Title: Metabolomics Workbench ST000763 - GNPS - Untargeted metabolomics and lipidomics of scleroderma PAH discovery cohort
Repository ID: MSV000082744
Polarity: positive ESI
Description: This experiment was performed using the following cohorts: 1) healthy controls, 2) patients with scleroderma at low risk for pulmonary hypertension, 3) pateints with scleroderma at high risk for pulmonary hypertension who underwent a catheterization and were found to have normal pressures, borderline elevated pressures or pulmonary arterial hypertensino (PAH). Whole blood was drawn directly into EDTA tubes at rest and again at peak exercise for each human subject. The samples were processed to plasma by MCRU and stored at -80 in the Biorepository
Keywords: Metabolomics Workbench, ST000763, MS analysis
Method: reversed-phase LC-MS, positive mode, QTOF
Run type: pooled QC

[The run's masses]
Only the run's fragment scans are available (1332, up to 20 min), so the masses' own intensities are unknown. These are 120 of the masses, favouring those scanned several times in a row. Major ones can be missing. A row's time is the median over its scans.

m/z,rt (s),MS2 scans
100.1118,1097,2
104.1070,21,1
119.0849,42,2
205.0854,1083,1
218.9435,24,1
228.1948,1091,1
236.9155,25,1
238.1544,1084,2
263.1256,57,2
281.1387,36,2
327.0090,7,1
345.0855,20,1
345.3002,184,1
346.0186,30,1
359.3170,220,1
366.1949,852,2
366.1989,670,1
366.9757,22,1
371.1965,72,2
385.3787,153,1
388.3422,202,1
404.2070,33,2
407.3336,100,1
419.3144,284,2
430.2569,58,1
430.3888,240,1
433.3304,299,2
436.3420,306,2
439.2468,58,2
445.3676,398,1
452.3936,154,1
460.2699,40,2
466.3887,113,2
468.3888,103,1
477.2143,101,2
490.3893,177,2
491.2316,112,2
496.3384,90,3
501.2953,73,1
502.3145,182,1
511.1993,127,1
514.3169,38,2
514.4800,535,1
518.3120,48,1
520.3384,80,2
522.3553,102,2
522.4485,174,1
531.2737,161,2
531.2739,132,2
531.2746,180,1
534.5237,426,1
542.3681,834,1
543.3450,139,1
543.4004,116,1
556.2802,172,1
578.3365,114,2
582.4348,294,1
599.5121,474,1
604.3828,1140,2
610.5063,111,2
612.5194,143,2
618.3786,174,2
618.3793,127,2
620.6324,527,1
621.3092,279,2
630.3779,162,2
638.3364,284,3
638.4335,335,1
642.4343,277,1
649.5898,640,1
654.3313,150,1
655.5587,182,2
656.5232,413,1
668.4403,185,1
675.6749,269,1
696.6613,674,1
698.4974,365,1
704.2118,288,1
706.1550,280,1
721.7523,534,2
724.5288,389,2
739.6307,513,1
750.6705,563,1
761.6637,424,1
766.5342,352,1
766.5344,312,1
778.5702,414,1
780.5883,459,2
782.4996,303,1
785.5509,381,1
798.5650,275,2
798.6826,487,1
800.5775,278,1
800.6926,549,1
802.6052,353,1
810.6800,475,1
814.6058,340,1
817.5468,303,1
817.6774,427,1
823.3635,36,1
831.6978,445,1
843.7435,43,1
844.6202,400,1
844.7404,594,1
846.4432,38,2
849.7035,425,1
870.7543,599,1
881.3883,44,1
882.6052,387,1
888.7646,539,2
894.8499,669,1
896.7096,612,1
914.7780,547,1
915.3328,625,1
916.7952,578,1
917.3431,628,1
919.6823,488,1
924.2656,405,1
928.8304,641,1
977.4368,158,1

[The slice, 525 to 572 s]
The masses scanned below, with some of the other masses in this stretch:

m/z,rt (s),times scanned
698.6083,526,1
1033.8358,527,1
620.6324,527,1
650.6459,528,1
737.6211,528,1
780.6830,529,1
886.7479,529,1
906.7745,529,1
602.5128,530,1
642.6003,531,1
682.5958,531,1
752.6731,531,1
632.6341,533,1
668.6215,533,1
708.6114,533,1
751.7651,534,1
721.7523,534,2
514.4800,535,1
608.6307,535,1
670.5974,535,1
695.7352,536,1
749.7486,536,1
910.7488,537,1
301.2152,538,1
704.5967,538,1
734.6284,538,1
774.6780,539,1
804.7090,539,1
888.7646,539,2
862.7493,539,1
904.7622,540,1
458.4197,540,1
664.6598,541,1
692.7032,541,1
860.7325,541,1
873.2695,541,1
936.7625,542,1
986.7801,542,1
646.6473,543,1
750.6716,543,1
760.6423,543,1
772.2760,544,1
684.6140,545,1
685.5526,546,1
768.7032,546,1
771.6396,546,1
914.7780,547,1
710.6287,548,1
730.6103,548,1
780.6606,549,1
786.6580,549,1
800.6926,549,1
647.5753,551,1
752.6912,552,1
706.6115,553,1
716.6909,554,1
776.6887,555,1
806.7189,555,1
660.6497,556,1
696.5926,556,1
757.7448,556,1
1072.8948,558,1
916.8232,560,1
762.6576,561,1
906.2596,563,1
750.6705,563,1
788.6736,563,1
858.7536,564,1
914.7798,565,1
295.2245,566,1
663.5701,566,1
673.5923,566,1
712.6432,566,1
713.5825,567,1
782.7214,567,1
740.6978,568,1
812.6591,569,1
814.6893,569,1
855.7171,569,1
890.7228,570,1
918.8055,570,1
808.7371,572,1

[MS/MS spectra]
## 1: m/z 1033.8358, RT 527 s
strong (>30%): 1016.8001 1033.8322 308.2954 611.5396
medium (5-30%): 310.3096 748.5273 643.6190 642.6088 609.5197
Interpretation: Ion formula probably C61H114N2O8P+. Estimated probability 0.65.
Assigned peaks: 308.2954 C20H38NO+ | 310.3096 C20H40NO+ | 748.5273 C43H75NO7P+ | 1016.8001 C61H111NO8P+ loss of NH3 | 1033.8322 precursor
Ranked candidates for C61H110NO8P [M+NH4]+: 0.14 CCC=CCC=CCC=CCC=CCC=CCCCCCCCCCCCCCCCCCCCCCC(=O)OCC(O)COP(=O)(O)OCCNC(=O)CCCCCCCCCC=CCCCCCC | 0.12 CCCCC=CCCCCCCCCCCCCOCC(COP(=O)(O)OCCNC(=O)CCCCCCCCCC=CCCCCCC)OC(=O)CCCC=CCC=CCC=CCC=CCCCCC | 0.74 something else

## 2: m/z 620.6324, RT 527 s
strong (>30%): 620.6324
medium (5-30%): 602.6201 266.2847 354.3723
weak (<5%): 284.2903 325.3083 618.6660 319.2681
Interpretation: Ion formula probably C41H82NO2+. This scan alone may not settle the call.

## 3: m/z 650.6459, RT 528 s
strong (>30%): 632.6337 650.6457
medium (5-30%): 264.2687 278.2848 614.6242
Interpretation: Composition C42H84NO3+; not identified further. Estimated probability 1.00.
Assigned peaks: 264.2687 C18H34N+ | 278.2848 C19H36N+ | 614.6242 C42H80NO+ loss of 2 H2O | 632.6337 C42H82NO2+ loss of H2O | 650.6457 precursor

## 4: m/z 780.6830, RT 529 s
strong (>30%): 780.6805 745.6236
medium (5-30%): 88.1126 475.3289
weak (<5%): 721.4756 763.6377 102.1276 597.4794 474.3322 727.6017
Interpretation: Low-mass fragments fit 102.1276 C6H16N+, 88.1126 C5H14N+.

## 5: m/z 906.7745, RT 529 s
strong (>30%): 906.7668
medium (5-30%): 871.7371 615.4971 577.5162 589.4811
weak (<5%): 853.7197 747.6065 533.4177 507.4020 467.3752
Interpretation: Formula only (level 4): ion C55H104NO8+; adduct uncertain.
Assigned peaks: 467.3752 C28H51O5+ | 507.4020 C31H55O5+ | 533.4177 C33H57O5+ | 589.4811 C37H65O5+ | 747.6065 C45H81NO7+• | 871.7371 C55H99O7+ loss of H2O + NH3

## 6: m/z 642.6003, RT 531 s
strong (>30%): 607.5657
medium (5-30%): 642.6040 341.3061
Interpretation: Ion formula probably C39H80NO5+.
Assigned peaks: 341.3061 C21H41O3+ | 607.5657 C39H75O4+ loss of H2O + NH3 | 642.6040 precursor

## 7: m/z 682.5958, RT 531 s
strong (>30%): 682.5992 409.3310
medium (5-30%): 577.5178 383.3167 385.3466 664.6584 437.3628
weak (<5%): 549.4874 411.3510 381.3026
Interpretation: triacylglycerol; TG 38:1; C41H76O6; [M+NH4]+.
Assigned peaks: 381.3026 C23H41O4+ | 383.3167 C23H43O4+ | 409.3310 C25H45O4+ | 411.3510 C25H47O4+ | 437.3628 C27H49O4+ | 549.4874 C35H65O4+ | 577.5178 C37H69O4+ | 682.5992 precursor

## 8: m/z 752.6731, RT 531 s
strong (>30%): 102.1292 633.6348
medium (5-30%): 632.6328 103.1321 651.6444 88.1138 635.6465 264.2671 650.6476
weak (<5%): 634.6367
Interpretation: Ion formula probably C46H90NO6+. This scan alone may not settle the call. Estimated probability 0.78.
Assigned peaks: 632.6328 C42H82NO2+ | 650.6476 C42H84NO3+

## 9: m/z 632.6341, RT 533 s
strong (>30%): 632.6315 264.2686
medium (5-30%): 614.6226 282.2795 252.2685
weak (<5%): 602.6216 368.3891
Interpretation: Composition C42H82NO2+; not identified further. Estimated probability 1.00.
Assigned peaks: 252.2685 C17H34N+ | 264.2686 C18H34N+ | 282.2795 C18H36NO+ | 368.3891 C24H50NO+ | 602.6216 C41H80NO+ loss of CH2O | 614.6226 C42H80NO+ loss of H2O | 632.6315 precursor

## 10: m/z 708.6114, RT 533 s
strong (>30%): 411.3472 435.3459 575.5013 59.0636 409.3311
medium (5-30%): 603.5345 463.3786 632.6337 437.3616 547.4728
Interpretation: Lipid: TG 40:2 (C43H78O6, [M+NH4]+).
Assigned peaks: 409.3311 C25H45O4+ | 411.3472 C25H47O4+ | 435.3459 C27H47O4+ | 437.3616 C27H49O4+ | 463.3786 C29H51O4+ | 547.4728 C35H63O4+ | 575.5013 C37H67O4+ | 603.5345 C39H71O4+

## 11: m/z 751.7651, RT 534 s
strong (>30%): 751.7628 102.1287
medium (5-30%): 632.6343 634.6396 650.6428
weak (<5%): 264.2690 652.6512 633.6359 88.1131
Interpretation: Ranked ion formulas (unconfirmed): C48H99N2O3+, score 0.29. Low-mass fragments fit 102.1287 C6H16N+.

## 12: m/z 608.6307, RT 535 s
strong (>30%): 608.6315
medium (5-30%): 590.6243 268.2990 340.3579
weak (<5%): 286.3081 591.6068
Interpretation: Likely formula C40H81NO2 ([M+H]+, ion C40H82NO2+). Estimated probability 1.00. Class: Fatty Acyls.
Assigned peaks: 268.2990 C18H38N+ | 340.3579 C22H46NO+ | 590.6243 C40H80NO+ loss of H2O | 591.6068 C40H79O2+ loss of NH3 | 608.6315 precursor

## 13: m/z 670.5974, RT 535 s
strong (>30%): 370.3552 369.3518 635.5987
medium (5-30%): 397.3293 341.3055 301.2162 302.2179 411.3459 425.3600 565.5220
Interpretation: triacylglycerol; TG 37:0; C40H76O6; [M+NH4]+.
Assigned peaks: 301.2162 C20H29O2+ | 341.3055 C21H41O3+ | 397.3293 C24H45O4+ | 411.3459 C25H47O4+ | 565.5220 C36H69O4+

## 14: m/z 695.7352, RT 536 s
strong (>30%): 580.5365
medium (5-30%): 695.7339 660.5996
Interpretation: Reads as inorganic or metal-containing ion. Estimated probability 0.80.

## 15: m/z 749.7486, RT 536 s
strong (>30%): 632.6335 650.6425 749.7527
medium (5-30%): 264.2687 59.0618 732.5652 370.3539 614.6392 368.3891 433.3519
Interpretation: Likely the lipid Cer 48:2;O2 (C48H93NO3, [M+NH4]+). Estimated probability 0.87.
Assigned peaks: 59.0618 C2H7N2+ | 264.2687 C18H34N+ | 368.3891 C24H50NO+ | 632.6335 C42H82NO2+ | 650.6425 C42H84NO3+ loss of C6H13N | 749.7527 precursor

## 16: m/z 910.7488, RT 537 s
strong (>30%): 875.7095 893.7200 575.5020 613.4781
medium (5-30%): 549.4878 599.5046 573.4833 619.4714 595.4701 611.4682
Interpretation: Likely formula C57H96O7 ([M+NH4]+, ion C57H100NO7+). Estimated probability 0.94.
Assigned peaks: 549.4878 C35H65O4+ | 575.5020 C37H67O4+ | 595.4701 C39H63O4+ | 599.5046 C39H67O4+ | 611.4682 C39H63O5+ | 875.7095 C57H95O6+ loss of H2O + NH3 | 893.7200 C57H97O7+ loss of NH3

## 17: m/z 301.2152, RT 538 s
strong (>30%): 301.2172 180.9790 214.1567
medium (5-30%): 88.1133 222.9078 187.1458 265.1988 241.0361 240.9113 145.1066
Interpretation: Ion formula probably C20H29O2+. Much of the strong signal is not assigned to this ion.

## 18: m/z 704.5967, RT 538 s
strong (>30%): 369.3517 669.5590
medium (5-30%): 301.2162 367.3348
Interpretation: Lipid CE 20:5;O (C47H74O3, [M+NH4]+); chains and positions are not fixed. Estimated probability 0.94.
Assigned peaks: 301.2162 C20H29O2+ | 367.3348 C27H43+ | 369.3517 C27H45+ | 669.5590 C47H73O2+ loss of H2O + NH3

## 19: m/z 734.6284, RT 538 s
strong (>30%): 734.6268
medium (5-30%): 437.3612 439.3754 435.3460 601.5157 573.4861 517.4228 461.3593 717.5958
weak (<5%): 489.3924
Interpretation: Composition C45H84NO6+; not identified further. Estimated probability 1.00.
Assigned peaks: 435.3460 C27H47O4+ | 437.3612 C27H49O4+ | 489.3924 C31H53O4+ | 517.4228 C33H57O4+ | 573.4861 C37H65O4+ | 734.6268 precursor

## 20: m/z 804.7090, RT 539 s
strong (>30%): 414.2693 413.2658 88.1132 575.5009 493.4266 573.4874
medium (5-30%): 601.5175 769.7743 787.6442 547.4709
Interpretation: Ion formula probably C50H94NO6+.

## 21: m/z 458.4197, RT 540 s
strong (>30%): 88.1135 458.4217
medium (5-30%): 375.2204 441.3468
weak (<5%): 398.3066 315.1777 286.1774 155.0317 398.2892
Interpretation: Ranked ion formulas (unconfirmed): C27H56NO4+, score 0.29. Low-mass fragments fit 88.1135 C5H14N+.

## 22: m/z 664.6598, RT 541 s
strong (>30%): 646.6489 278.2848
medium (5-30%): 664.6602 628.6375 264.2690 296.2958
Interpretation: Likely formula C43H85NO3 ([M+H]+, ion C43H86NO3+). Estimated probability 0.99.
Assigned peaks: 264.2690 C18H34N+ | 278.2848 C19H36N+ | 296.2958 C19H38NO+ | 628.6375 C43H82NO+ loss of 2 H2O | 646.6489 C43H84NO2+ loss of H2O | 664.6602 precursor

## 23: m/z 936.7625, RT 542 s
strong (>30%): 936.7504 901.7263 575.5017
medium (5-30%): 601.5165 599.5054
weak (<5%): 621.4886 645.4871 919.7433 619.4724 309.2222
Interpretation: Ion formula probably C59H102NO7+.
Assigned peaks: 309.2222 C22H29O+ | 575.5017 C37H67O4+ | 599.5054 C39H67O4+ | 601.5165 C39H69O4+ | 619.4724 C41H63O4+ | 621.4886 C41H65O4+ | 901.7263 C59H97O6+ loss of H2O + NH3 | 919.7433 C59H99O7+ loss of NH3

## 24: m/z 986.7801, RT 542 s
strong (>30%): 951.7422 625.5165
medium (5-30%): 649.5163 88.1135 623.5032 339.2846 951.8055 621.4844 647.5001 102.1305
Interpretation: Precursor loses H2O + NH3 to 951.7422. Low-mass fragments fit 88.1135 C5H14N+.

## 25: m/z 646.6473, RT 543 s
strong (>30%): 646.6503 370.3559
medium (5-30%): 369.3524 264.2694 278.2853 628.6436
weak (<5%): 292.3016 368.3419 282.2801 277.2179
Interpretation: Appears at about the same time as scan 22, and the two masses fit one molecule, C43H85NO3, as [M+H]+ there and [M+H-H2O]+ here. So this ion is probably C43H84NO2+.

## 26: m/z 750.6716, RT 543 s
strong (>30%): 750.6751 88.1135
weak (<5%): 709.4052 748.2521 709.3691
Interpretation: Ranked ion formulas (unconfirmed): C43H93NO6P+, score 0.24; C50H88NO3+, score 0.15. Low-mass fragments fit 88.1135 C5H14N+.

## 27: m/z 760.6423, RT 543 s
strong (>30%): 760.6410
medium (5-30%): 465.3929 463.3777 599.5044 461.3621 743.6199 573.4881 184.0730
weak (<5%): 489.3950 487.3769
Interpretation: Level 3: TG 44:4 | C47H82O6 | [M+NH4]+.
Assigned peaks: 461.3621 C29H49O4+ | 463.3777 C29H51O4+ | 465.3929 C29H53O4+ | 487.3769 C31H51O4+ | 489.3950 C31H53O4+ | 573.4881 C37H65O4+ | 599.5044 C39H67O4+ | 743.6199 C47H83O6+ loss of NH3 | 760.6410 precursor

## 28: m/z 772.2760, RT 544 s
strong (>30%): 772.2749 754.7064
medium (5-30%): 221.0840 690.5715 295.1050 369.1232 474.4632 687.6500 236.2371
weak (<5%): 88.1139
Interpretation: Reads as siloxane background ion. This scan alone may not settle the call. Estimated probability 0.93.

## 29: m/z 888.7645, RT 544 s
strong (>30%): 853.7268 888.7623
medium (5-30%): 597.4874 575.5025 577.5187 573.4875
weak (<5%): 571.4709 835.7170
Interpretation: Likely formula C55H98O7 ([M+NH4]+, ion C55H102NO7+). Estimated probability 0.99.
Assigned peaks: 571.4709 C37H63O4+ | 573.4875 C37H65O4+ | 575.5025 C37H67O4+ | 577.5187 C37H69O4+ | 835.7170 C55H95O5+ loss of 2 H2O + NH3 | 853.7268 C55H97O6+ loss of H2O + NH3 | 888.7623 precursor

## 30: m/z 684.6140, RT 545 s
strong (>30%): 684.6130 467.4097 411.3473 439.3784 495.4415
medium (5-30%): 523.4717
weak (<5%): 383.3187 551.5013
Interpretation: triacylglycerol; TG 38:0; C41H78O6; [M+NH4]+. Only the total of carbons and double bonds is known.
Assigned peaks: 383.3187 C23H43O4+ | 411.3473 C25H47O4+ | 439.3784 C27H51O4+ | 467.4097 C29H55O4+ | 495.4415 C31H59O4+ | 523.4717 C33H63O4+ | 551.5013 C35H67O4+ | 684.6130 precursor

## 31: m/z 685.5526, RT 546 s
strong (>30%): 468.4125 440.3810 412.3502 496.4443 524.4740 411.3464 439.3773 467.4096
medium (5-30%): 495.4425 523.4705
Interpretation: Composition C45H74NaO3+; not identified further. Another ion of the same compound would help confirm this. Much of the strong signal is not assigned to this ion.

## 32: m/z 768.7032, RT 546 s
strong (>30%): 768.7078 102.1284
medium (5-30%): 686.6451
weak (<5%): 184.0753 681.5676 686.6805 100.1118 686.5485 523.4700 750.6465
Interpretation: Low-mass fragments fit 102.1284 C6H16N+, 100.1118 C6H14N+.

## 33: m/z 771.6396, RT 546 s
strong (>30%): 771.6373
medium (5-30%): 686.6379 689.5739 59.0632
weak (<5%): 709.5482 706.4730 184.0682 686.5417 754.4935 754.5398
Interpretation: Composition C51H83N2O3+; not identified further. Another ion of the same compound would help confirm this. Estimated probability 0.94.
Assigned peaks: 686.6379 C49H82O+• | 771.6373 precursor

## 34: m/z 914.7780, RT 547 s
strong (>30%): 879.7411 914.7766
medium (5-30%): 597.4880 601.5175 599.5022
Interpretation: Likely formula C57H100O7 ([M+NH4]+, ion C57H104NO7+). Estimated probability 0.98.
Assigned peaks: 597.4880 C39H65O4+ | 599.5022 C39H67O4+ | 601.5175 C39H69O4+ | 879.7411 C57H99O6+ loss of H2O + NH3 | 914.7766 precursor

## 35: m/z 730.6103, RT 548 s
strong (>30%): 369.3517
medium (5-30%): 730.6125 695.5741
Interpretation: Likely the lipid CE 22:6;O (C49H76O3, [M+NH4]+). Estimated probability 0.85.
Assigned peaks: 369.3517 C27H45+ | 695.5741 C49H75O2+ loss of H2O + NH3 | 730.6125 precursor

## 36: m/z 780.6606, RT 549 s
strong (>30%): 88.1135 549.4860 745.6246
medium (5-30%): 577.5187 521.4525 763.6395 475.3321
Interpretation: Precursor loses NH3 to 763.6395, H2O + NH3 to 745.6246. Low-mass fragments fit 88.1135 C5H14N+.

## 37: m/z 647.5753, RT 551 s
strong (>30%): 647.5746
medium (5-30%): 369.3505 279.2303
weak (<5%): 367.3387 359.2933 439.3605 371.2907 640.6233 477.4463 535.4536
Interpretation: Likely formula C45H74O2 ([M+H]+, ion C45H75O2+). This scan alone may not settle the call. Estimated probability 0.70.
Assigned peaks: 359.2933 C24H39O2+ | 367.3387 C27H43+ | 369.3505 C27H45+ | 439.3605 C30H47O2+ | 477.4463 C35H57+ | 535.4536 C37H59O2+ | 647.5746 precursor

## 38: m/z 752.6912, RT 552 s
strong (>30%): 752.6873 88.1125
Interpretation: Ranked ion formulas (unconfirmed): C50H90NO3+, score 0.78. Low-mass fragments fit 88.1125 C5H14N+.

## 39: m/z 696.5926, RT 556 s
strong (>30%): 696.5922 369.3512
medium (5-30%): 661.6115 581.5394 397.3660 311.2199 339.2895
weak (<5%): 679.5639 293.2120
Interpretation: Likely formula C45H74O4 ([M+NH4]+, ion C45H78NO4+). Estimated probability 0.81.
Assigned peaks: 293.2120 C18H29O3+ | 339.2895 C21H39O3+ | 369.3512 C27H45+ | 397.3660 C25H49O3+ | 679.5639 C45H75O4+ loss of NH3 | 696.5922 precursor

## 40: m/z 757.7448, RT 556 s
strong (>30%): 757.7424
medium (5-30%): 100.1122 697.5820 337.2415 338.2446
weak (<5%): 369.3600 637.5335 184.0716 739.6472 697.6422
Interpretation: Low-mass fragments fit 100.1122 C6H14N+.

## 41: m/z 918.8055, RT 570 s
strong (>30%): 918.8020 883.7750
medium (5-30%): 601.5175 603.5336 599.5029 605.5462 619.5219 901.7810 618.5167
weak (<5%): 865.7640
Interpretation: Tentative: TG 54:3;O (C57H104O7, [M+NH4]+).
Assigned peaks: 601.5175 C39H69O4+ | 883.7750 C57H103O6+ loss of H2O + NH3

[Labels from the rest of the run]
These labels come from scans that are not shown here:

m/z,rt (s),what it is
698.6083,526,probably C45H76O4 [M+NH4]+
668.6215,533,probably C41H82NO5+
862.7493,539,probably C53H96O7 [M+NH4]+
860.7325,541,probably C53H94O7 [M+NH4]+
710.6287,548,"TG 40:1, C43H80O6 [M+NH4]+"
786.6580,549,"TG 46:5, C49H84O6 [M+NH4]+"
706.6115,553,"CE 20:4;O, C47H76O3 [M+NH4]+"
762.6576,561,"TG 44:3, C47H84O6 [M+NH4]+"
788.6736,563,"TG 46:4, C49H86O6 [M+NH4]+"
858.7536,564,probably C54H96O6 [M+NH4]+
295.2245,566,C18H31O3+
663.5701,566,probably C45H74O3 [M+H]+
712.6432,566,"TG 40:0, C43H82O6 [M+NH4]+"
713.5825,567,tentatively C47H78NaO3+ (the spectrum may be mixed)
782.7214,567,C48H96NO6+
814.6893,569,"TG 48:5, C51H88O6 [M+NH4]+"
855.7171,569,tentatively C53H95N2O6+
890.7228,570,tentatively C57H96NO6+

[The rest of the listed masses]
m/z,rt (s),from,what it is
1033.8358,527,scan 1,tentatively C61H114N2O8P+
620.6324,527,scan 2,tentatively C41H82NO2+
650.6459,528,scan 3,C42H84NO3+
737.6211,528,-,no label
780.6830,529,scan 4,no label
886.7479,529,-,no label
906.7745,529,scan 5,C55H104NO8+
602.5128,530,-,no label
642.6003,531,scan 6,tentatively C39H80NO5+
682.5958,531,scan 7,"TG 38:1, C41H76O6 [M+NH4]+"
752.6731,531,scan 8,tentatively C46H90NO6+
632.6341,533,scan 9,C42H82NO2+
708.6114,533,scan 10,"TG 40:2, C43H78O6 [M+NH4]+"
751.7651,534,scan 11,no label
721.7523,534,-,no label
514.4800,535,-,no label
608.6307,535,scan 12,probably C40H81NO2 [M+H]+
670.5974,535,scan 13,"TG 37:0, C40H76O6 [M+NH4]+"
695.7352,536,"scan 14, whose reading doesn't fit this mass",no label
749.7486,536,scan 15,"likely Cer 48:2;O2, C48H93NO3 [M+NH4]+"
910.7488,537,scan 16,probably C57H96O7 [M+NH4]+
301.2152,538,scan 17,tentatively C20H29O2+ (the spectrum may be mixed)
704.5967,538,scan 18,"CE 20:5;O, C47H74O3 [M+NH4]+"
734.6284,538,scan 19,C45H84NO6+
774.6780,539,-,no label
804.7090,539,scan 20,tentatively C50H94NO6+
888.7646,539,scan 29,probably C55H98O7 [M+NH4]+
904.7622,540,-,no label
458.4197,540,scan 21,no label
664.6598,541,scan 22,probably C43H85NO3 [M+H]+
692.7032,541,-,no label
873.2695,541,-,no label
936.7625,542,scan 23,tentatively C59H102NO7+
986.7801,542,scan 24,no label
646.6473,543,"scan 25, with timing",probably [M+H-H2O]+ of the molecule that gives 664.6598 (C43H85NO3)
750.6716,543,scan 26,no label
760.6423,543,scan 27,"TG 44:4, C47H82O6 [M+NH4]+"
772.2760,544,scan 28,probably a siloxane background ion
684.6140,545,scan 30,"TG 38:0, C41H78O6 [M+NH4]+"
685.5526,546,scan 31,probably C45H74NaO3+ (the spectrum may be mixed)
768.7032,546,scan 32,no label
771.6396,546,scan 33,probably C51H83N2O3+
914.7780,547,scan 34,probably C57H100O7 [M+NH4]+
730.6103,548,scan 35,"likely CE 22:6;O, C49H76O3 [M+NH4]+"
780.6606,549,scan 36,no label
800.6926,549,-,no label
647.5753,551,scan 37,probably C45H74O2 [M+H]+
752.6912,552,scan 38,no label
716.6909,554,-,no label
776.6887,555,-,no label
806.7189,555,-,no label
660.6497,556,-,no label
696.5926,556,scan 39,probably C45H74O4 [M+NH4]+
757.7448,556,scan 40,no label
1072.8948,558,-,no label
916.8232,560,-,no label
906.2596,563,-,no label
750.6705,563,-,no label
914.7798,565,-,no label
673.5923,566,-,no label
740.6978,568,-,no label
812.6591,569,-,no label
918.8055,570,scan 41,"tentatively TG 54:3;O or an isomer, C57H104O7 [M+NH4]+"
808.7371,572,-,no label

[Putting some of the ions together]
- At 541 s, 2 masses probably come from one molecule, C43H85NO3: 664.6598 [M+H]+ and 646.6473 [M+H-H2O]+.